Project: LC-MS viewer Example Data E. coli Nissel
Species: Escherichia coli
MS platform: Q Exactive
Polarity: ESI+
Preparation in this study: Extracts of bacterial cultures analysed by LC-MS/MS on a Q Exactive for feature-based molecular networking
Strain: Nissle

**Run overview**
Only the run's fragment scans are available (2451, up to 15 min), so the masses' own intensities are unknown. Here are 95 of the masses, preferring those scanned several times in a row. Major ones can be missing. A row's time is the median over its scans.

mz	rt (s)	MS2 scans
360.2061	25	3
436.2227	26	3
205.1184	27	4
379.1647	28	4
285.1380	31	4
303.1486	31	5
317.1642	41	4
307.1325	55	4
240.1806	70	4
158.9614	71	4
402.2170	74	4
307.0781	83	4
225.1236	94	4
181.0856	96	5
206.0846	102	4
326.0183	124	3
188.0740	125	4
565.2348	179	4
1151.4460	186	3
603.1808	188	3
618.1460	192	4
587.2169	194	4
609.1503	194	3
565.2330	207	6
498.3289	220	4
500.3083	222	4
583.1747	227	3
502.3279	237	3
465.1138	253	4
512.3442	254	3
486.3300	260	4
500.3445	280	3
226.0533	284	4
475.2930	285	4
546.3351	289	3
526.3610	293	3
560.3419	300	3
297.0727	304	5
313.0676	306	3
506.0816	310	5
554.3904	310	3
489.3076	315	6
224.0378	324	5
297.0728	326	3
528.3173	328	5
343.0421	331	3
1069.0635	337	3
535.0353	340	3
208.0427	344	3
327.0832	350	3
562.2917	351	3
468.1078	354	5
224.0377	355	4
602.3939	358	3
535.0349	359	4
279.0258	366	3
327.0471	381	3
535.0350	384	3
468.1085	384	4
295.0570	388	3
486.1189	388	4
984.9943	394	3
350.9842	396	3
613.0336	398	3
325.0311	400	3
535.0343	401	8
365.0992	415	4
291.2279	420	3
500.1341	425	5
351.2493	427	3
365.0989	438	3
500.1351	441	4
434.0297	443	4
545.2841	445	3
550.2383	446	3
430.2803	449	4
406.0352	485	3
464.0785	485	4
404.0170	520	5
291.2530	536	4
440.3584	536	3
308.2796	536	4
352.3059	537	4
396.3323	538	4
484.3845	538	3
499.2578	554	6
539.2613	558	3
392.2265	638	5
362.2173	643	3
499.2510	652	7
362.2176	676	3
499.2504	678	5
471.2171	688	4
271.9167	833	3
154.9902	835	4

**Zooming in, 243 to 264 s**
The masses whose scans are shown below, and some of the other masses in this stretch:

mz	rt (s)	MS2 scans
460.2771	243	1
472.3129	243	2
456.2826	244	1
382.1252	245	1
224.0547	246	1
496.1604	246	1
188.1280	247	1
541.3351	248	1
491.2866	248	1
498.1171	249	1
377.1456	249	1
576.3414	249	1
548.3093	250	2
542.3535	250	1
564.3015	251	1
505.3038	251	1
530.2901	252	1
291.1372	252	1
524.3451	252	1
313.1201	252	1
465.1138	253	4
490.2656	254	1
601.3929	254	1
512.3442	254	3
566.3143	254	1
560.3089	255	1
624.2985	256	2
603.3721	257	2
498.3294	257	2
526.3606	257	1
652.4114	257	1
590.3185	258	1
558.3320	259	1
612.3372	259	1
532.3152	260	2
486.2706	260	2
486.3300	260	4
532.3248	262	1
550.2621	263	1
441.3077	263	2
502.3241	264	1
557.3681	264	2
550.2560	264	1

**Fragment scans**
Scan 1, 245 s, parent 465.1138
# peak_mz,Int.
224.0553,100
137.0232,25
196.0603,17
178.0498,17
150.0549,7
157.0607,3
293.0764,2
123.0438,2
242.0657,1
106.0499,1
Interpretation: [M+H]+ of C20H20N2O11; best candidate, uncertain: 2,3-dihydroxy-N-benzoylserine dimer, O=C(NC(COC(=O)C(CO)NC(=O)c1cccc(O)c1O)C(=O)O)c1cccc(O)c1O.
Peak assignments: m/z 137.0232 C7H5O3+; m/z 150.0549 C8H8NO2+; m/z 178.0498 C9H8NO3+; m/z 196.0603 C9H10NO4+; m/z 224.0553 C10H10NO5+
Possible structures for C20H20N2O11 [M+H]+ (probability): 2,3-dihydroxy-N-benzoylserine dimer, O=C(NC(COC(=O)C(CO)NC(=O)c1cccc(O)c1O)C(=O)O)c1cccc(O)c1O, p=0.58; something else, p=0.42

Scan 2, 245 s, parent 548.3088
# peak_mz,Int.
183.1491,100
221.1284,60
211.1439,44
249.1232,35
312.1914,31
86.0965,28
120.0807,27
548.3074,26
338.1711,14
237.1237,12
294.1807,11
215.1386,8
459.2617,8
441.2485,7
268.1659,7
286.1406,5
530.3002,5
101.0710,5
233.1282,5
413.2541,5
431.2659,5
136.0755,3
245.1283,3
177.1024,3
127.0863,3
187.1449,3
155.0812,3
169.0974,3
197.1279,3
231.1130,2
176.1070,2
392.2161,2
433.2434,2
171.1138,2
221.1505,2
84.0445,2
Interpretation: Low-mass fragments fit 120.0807 C8H10N+, 86.0965 C5H12N+. Often a marker: 120.0807 (phenylalanine immonium), 86.0965 (leucine or isoleucine immonium); isomers are possible.

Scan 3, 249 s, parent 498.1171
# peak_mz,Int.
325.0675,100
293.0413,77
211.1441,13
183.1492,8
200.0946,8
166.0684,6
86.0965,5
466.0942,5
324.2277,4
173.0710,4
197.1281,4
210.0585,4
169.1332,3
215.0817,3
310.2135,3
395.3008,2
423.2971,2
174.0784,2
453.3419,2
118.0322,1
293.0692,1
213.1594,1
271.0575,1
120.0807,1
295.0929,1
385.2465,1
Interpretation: Low-mass fragments fit 86.0965 C5H12N+. Ranked ion formulas (unconfirmed): C20H24N3O10S+, score 0.21.

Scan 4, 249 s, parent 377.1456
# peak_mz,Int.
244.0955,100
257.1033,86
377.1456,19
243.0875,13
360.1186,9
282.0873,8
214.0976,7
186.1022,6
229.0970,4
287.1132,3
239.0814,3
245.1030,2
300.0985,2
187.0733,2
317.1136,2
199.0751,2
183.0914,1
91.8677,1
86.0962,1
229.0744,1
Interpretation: [M+H]+ of C17H20N4O6, probably Riboflavin, Cc1cc2nc3c(=O)[nH]c(=O)nc-3n(CC(O)C(O)C(O)CO)c2cc1C. Class: Pteridines and derivatives.
Peak assignments: m/z 186.1022 C11H12N3+; m/z 214.0976 C12H12N3O+; m/z 282.0873 C15H12N3O3+; m/z 360.1186 C17H18N3O6+ (loss of NH3); m/z 377.1456 C17H21N4O6+ (precursor)
Possible structures for C17H20N4O6 [M+H]+ (probability): Riboflavin, Cc1cc2nc3c(=O)[nH]c(=O)nc-3n(CC(O)C(O)C(O)CO)c2cc1C, p=0.80; something else, p=0.20

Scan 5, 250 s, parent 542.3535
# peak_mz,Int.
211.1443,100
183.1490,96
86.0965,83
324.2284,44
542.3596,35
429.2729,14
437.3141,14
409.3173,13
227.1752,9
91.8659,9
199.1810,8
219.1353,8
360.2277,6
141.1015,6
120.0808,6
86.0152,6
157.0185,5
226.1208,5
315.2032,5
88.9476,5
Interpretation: C26H48N5O7+; most likely C26H47N5O7 as [M+H]+. No structure assigned. Class: Polypeptides.
Peak assignments: m/z 86.0965 C5H12N+; m/z 120.0808 C8H10N+; m/z 141.1015 C7H13N2O+; m/z 183.1490 C10H19N2O+; m/z 199.1810 C11H23N2O+; m/z 211.1443 C11H19N2O2+; m/z 227.1752 C12H23N2O2+; m/z 315.2032 C14H27N4O4+; m/z 324.2284 C17H30N3O3+; m/z 542.3596 C26H48N5O7+ (precursor)

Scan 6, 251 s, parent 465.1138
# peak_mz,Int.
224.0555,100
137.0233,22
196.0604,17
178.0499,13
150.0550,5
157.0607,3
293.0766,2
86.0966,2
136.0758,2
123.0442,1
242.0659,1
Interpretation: [M+H]+ of C20H20N2O11; best candidate, uncertain: 2,3-dihydroxy-N-benzoylserine dimer, O=C(NC(COC(=O)C(CO)NC(=O)c1cccc(O)c1O)C(=O)O)c1cccc(O)c1O.
Peak assignments: m/z 137.0233 C7H5O3+; m/z 150.0550 C8H8NO2+; m/z 178.0499 C9H8NO3+; m/z 196.0604 C9H10NO4+; m/z 224.0555 C10H10NO5+
Possible structures for C20H20N2O11 [M+H]+ (probability): 2,3-dihydroxy-N-benzoylserine dimer, O=C(NC(COC(=O)C(CO)NC(=O)c1cccc(O)c1O)C(=O)O)c1cccc(O)c1O, p=0.58; something else, p=0.42

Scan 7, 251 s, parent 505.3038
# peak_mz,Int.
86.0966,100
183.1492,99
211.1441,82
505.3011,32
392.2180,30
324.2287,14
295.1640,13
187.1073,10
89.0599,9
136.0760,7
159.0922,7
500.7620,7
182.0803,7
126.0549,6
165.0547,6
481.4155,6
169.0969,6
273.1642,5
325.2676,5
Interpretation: Tentatively Neuromedin N (1-4), CCC(C)C(N)C(=O)N1CCCC1C(=O)NC(Cc1ccc(O)cc1)C(=O)NC(C(=O)O)C(C)CC or a related isomer (C26H40N4O6, [M+H]+). Class: Polypeptides.
Peak assignments: m/z 86.0966 C5H12N+; m/z 126.0549 C6H8NO2+; m/z 136.0760 C8H10NO+; m/z 159.0922 C10H11N2+; m/z 165.0547 C9H9O3+; m/z 169.0969 C8H13N2O2+; m/z 183.1492 C10H19N2O+; m/z 187.1073 C8H15N2O3+; m/z 211.1441 C11H19N2O2+; m/z 273.1642 C21H21+; m/z 295.1640 C15H23N2O4+; m/z 324.2287 C17H30N3O3+; m/z 392.2180 C20H30N3O5+; m/z 505.3011 C26H41N4O6+ (precursor)

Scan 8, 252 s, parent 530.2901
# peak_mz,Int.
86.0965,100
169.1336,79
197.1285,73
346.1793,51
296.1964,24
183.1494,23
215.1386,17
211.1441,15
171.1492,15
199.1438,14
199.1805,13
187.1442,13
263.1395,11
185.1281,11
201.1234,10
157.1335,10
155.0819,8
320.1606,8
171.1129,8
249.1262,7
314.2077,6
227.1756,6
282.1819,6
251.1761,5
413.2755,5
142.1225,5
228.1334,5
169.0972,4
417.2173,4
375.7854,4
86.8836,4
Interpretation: Low-mass fragments fit 86.0965 C5H12N+. Often a marker: 86.0965 (leucine or isoleucine immonium); isomers are possible. Ranked ion formulas (unconfirmed): C25H44N3O7S+, score 0.17.

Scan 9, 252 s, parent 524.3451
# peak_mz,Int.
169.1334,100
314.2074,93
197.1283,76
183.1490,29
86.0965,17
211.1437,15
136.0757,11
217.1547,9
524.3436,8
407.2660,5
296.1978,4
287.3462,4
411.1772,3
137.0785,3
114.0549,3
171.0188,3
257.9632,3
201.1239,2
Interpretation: Composition C26H46N5O6+; not identified further. Another ion of the same compound would help confirm this.
Peak assignments: m/z 86.0965 C5H12N+; m/z 136.0757 C8H10NO+; m/z 169.1334 C9H17N2O+; m/z 183.1490 C10H19N2O+; m/z 197.1283 C10H17N2O2+; m/z 211.1437 C11H19N2O2+; m/z 217.1547 C10H21N2O3+; m/z 314.2074 C15H28N3O4+; m/z 407.2660 C21H35N4O4+; m/z 524.3436 C26H46N5O6+ (precursor)

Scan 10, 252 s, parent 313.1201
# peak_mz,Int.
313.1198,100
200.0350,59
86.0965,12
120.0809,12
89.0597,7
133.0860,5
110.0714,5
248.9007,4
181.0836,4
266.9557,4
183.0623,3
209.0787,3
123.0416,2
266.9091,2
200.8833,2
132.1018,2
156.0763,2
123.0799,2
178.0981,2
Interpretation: C12H22N2NaO4S+; most likely C12H22N2O4S as [M+Na]+. No structure assigned. Another ion of the same compound would help confirm this.
Peak assignments: m/z 86.0965 C5H12N+; m/z 89.0597 C4H9O2+; m/z 120.0809 C8H10N+; m/z 123.0416 C5H8NaO2+; m/z 133.0860 C6H13O3+; m/z 181.0836 C8H14NaO3+; m/z 183.0623 C7H12NaO4+; m/z 200.0350 C6H11NNaO3S+; m/z 209.0787 C9H14NaO4+; m/z 313.1198 C12H22N2NaO4S+ (precursor)

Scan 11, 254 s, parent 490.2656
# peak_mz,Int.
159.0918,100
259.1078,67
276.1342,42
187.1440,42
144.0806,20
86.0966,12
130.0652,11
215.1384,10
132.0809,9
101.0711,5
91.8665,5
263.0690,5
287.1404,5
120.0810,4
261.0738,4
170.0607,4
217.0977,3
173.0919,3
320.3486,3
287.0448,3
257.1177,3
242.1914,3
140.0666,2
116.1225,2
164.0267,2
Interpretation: C24H36N5O6+; most likely C24H35N5O6 as [M+H]+. No structure assigned. Class: Polypeptides.
Peak assignments: m/z 86.0966 C5H12N+; m/z 101.0711 C4H9N2O+; m/z 120.0810 C8H10N+; m/z 130.0652 C9H8N+; m/z 132.0809 C9H10N+; m/z 144.0806 C10H10N+; m/z 159.0918 C10H11N2+; m/z 187.1440 C9H19N2O2+; m/z 215.1384 C10H19N2O3+; m/z 259.1078 C14H15N2O3+; m/z 276.1342 C14H18N3O3+; m/z 287.1404 C16H19N2O3+

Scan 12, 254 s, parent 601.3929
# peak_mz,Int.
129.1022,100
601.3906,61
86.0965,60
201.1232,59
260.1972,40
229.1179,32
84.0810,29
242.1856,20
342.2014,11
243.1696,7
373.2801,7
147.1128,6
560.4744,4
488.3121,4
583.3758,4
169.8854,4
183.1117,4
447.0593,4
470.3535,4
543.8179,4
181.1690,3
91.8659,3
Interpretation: Tentatively CC(C)CC(N)C(=O)NC(CC(C)C)C(=O)NC(CC(=O)O)C(=O)NC(CC(C)C)C(=O)NC(CCCCN)C(=O)O or a related isomer (C28H52N6O8, [M+H]+).
Peak assignments: m/z 84.0810 C5H10N+; m/z 86.0965 C5H12N+; m/z 129.1022 C6H13N2O+; m/z 147.1128 C6H15N2O2+; m/z 201.1232 C9H17N2O3+; m/z 229.1179 C10H17N2O4+; m/z 242.1856 C12H24N3O2+; m/z 243.1696 C12H23N2O3+; m/z 260.1972 C12H26N3O3+; m/z 342.2014 C16H28N3O5+; m/z 373.2801 C18H37N4O4+; m/z 488.3121 C27H42N3O5+; m/z 601.3906 C28H53N6O8+ (precursor)

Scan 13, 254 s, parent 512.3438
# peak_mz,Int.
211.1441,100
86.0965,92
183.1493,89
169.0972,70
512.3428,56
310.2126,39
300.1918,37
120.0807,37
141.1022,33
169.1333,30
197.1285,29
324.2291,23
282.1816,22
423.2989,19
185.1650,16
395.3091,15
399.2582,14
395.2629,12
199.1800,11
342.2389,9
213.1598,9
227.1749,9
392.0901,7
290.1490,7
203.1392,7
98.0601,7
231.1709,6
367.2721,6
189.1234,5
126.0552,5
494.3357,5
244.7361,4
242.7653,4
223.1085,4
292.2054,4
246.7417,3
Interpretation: C25H46N5O6+; most likely C25H45N5O6 as [M+H]+. No structure assigned. Class: Polypeptides.
Peak assignments: m/z 86.0965 C5H12N+; m/z 98.0601 C5H8NO+; m/z 120.0807 C8H10N+; m/z 126.0552 C6H8NO2+; m/z 141.1022 C7H13N2O+; m/z 169.0972 C8H13N2O2+; m/z 169.1333 C9H17N2O+; m/z 183.1493 C10H19N2O+; m/z 185.1650 C10H21N2O+; m/z 189.1234 C8H17N2O3+; m/z 197.1285 C10H17N2O2+; m/z 199.1800 C11H23N2O+; m/z 203.1392 C9H19N2O3+; m/z 211.1441 C11H19N2O2+; m/z 213.1598 C11H21N2O2+; m/z 227.1749 C12H23N2O2+; m/z 231.1709 C11H23N2O3+; m/z 282.1816 C14H24N3O3+; m/z 300.1918 C14H26N3O4+; m/z 310.2126 C16H28N3O3+; m/z 324.2291 C17H30N3O3+; m/z 342.2389 C17H32N3O4+; m/z 399.2582 C19H35N4O5+; m/z 494.3357 C25H44N5O5+ (loss of H2O); m/z 512.3428 C25H46N5O6+ (precursor)

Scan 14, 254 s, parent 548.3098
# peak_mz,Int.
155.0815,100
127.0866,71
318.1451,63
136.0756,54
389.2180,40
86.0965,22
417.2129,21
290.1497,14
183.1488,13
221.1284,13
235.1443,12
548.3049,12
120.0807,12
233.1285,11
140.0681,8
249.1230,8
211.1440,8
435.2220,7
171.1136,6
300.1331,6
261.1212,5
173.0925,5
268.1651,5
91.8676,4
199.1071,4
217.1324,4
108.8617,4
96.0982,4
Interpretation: Low-mass fragments fit 120.0807 C8H10N+, 86.0965 C5H12N+. Often a marker: 86.0965 (leucine or isoleucine immonium); isomers are possible.

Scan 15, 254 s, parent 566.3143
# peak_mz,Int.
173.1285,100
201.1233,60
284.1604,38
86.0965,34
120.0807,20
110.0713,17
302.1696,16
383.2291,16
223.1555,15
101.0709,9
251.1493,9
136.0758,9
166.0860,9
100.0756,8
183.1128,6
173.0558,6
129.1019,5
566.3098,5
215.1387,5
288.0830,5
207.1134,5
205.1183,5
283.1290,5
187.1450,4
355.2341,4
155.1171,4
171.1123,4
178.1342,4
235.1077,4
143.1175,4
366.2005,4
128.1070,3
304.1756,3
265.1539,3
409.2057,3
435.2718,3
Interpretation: Low-mass fragments fit 173.0558 C6H9N2O4+, 136.0758 C8H10NO+, 120.0807 C8H10N+, 101.0709 C4H9N2O+, 86.0965 C5H12N+. Often a marker: 120.0807 (phenylalanine immonium), 86.0965 (leucine or isoleucine immonium); isomers are possible.

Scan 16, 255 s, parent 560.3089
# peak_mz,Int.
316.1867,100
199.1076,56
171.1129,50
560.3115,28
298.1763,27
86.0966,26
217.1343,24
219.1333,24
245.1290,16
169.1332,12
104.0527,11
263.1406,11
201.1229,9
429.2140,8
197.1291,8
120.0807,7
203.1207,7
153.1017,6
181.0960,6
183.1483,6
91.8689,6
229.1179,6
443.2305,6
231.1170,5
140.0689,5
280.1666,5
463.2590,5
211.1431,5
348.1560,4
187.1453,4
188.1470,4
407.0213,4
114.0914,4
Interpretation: Low-mass fragments fit 120.0807 C8H10N+, 86.0966 C5H12N+. Often a marker: 86.0966 (leucine or isoleucine immonium); isomers are possible.

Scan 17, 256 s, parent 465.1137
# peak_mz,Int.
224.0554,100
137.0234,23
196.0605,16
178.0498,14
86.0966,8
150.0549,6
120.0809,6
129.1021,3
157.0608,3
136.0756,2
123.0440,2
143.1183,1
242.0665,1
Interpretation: [M+H]+ of C20H20N2O11; best candidate, uncertain: 2,3-dihydroxy-N-benzoylserine dimer, O=C(NC(COC(=O)C(CO)NC(=O)c1cccc(O)c1O)C(=O)O)c1cccc(O)c1O.
Peak assignments: m/z 86.0966 C5H12N+; m/z 120.0809 C8H10N+; m/z 137.0234 C7H5O3+; m/z 150.0549 C8H8NO2+; m/z 178.0498 C9H8NO3+; m/z 196.0605 C9H10NO4+; m/z 224.0554 C10H10NO5+
Possible structures for C20H20N2O11 [M+H]+ (probability): 2,3-dihydroxy-N-benzoylserine dimer, O=C(NC(COC(=O)C(CO)NC(=O)c1cccc(O)c1O)C(=O)O)c1cccc(O)c1O, p=0.57; something else, p=0.43

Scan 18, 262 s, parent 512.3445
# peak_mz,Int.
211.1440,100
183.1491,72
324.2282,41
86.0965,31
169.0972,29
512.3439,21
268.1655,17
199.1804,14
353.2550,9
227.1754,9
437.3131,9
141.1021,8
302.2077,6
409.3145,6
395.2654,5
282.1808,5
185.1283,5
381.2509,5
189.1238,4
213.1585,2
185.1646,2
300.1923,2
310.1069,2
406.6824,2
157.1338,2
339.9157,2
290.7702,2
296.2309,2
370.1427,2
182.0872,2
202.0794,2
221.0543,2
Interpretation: C25H46N5O6+; most likely C25H45N5O6 as [M+H]+. No structure assigned. Class: Polypeptides.
Peak assignments: m/z 86.0965 C5H12N+; m/z 141.1021 C7H13N2O+; m/z 169.0972 C8H13N2O2+; m/z 183.1491 C10H19N2O+; m/z 185.1283 C9H17N2O2+; m/z 189.1238 C8H17N2O3+; m/z 199.1804 C11H23N2O+; m/z 211.1440 C11H19N2O2+; m/z 227.1754 C12H23N2O2+; m/z 268.1655 C13H22N3O3+; m/z 282.1808 C14H24N3O3+; m/z 302.2077 C14H28N3O4+; m/z 324.2282 C17H30N3O3+; m/z 353.2550 C18H33N4O3+; m/z 381.2509 C19H33N4O4+; m/z 395.2654 C20H35N4O4+; m/z 437.3131 C23H41N4O4+ (loss of C2H5NO2); m/z 512.3439 C25H46N5O6+ (precursor)

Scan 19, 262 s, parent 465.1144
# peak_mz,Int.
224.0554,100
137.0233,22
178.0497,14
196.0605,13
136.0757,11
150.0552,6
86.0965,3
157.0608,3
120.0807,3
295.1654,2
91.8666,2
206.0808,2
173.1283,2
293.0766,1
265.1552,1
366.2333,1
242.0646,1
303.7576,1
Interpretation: [M+H]+ of C20H20N2O11; best candidate, uncertain: 2,3-dihydroxy-N-benzoylserine dimer, O=C(NC(COC(=O)C(CO)NC(=O)c1cccc(O)c1O)C(=O)O)c1cccc(O)c1O.
Peak assignments: m/z 136.0757 C8H10NO+; m/z 137.0233 C7H5O3+; m/z 150.0552 C8H8NO2+; m/z 178.0497 C9H8NO3+; m/z 196.0605 C9H10NO4+; m/z 224.0554 C10H10NO5+
Possible structures for C20H20N2O11 [M+H]+ (probability): 2,3-dihydroxy-N-benzoylserine dimer, O=C(NC(COC(=O)C(CO)NC(=O)c1cccc(O)c1O)C(=O)O)c1cccc(O)c1O, p=0.57; something else, p=0.43

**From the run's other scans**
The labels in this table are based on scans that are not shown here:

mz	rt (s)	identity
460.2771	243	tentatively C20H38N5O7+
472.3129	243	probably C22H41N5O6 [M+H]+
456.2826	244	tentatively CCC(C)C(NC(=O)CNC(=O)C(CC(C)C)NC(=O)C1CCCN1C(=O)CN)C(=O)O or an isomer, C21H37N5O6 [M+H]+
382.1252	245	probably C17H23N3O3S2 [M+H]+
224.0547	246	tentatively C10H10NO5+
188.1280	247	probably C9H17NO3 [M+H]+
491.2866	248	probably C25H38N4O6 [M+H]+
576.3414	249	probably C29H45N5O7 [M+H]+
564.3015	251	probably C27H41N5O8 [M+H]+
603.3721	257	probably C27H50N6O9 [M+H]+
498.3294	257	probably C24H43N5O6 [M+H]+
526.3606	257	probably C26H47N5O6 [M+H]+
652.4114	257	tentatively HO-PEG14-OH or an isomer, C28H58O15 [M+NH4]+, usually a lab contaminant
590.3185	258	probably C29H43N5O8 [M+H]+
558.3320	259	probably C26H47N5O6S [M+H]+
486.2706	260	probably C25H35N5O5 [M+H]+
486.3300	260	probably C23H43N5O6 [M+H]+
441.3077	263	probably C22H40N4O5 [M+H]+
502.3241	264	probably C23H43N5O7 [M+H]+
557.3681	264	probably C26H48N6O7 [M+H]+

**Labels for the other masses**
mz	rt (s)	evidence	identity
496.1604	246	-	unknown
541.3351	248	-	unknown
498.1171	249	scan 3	unknown
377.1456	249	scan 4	likely Riboflavin, C17H20N4O6 [M+H]+
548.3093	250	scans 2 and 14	unknown
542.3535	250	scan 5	probably C26H47N5O7 [M+H]+
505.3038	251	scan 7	tentatively Neuromedin N (1-4) or an isomer, C26H40N4O6 [M+H]+
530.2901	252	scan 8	unknown
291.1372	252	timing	probably [M+H]+ of the molecule that gives 313.1201 (C12H22N2O4S)
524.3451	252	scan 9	probably C26H46N5O6+
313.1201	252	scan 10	probably C12H22N2O4S [M+Na]+
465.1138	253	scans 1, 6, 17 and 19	tentatively 2,3-dihydroxy-N-benzoylserine dimer, C20H20N2O11 [M+H]+
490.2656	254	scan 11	probably C24H35N5O6 [M+H]+
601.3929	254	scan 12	tentatively CC(C)CC(N)C(=O)NC(CC(C)C)C(=O)NC(CC(=O)O)C(=O)NC(CC(C)C)C(=O)NC(CCCCN)C(=O)O or an isomer, C28H52N6O8 [M+H]+
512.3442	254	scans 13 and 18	probably C25H45N5O6 [M+H]+
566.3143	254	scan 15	unknown
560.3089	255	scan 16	unknown
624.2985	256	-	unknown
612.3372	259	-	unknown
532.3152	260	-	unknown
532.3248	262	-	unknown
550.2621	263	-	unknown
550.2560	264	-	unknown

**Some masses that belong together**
- At 252 s, 2 masses probably come from one molecule, C12H22N2O4S: 313.1201 [M+Na]+ and 291.1372 [M+H]+.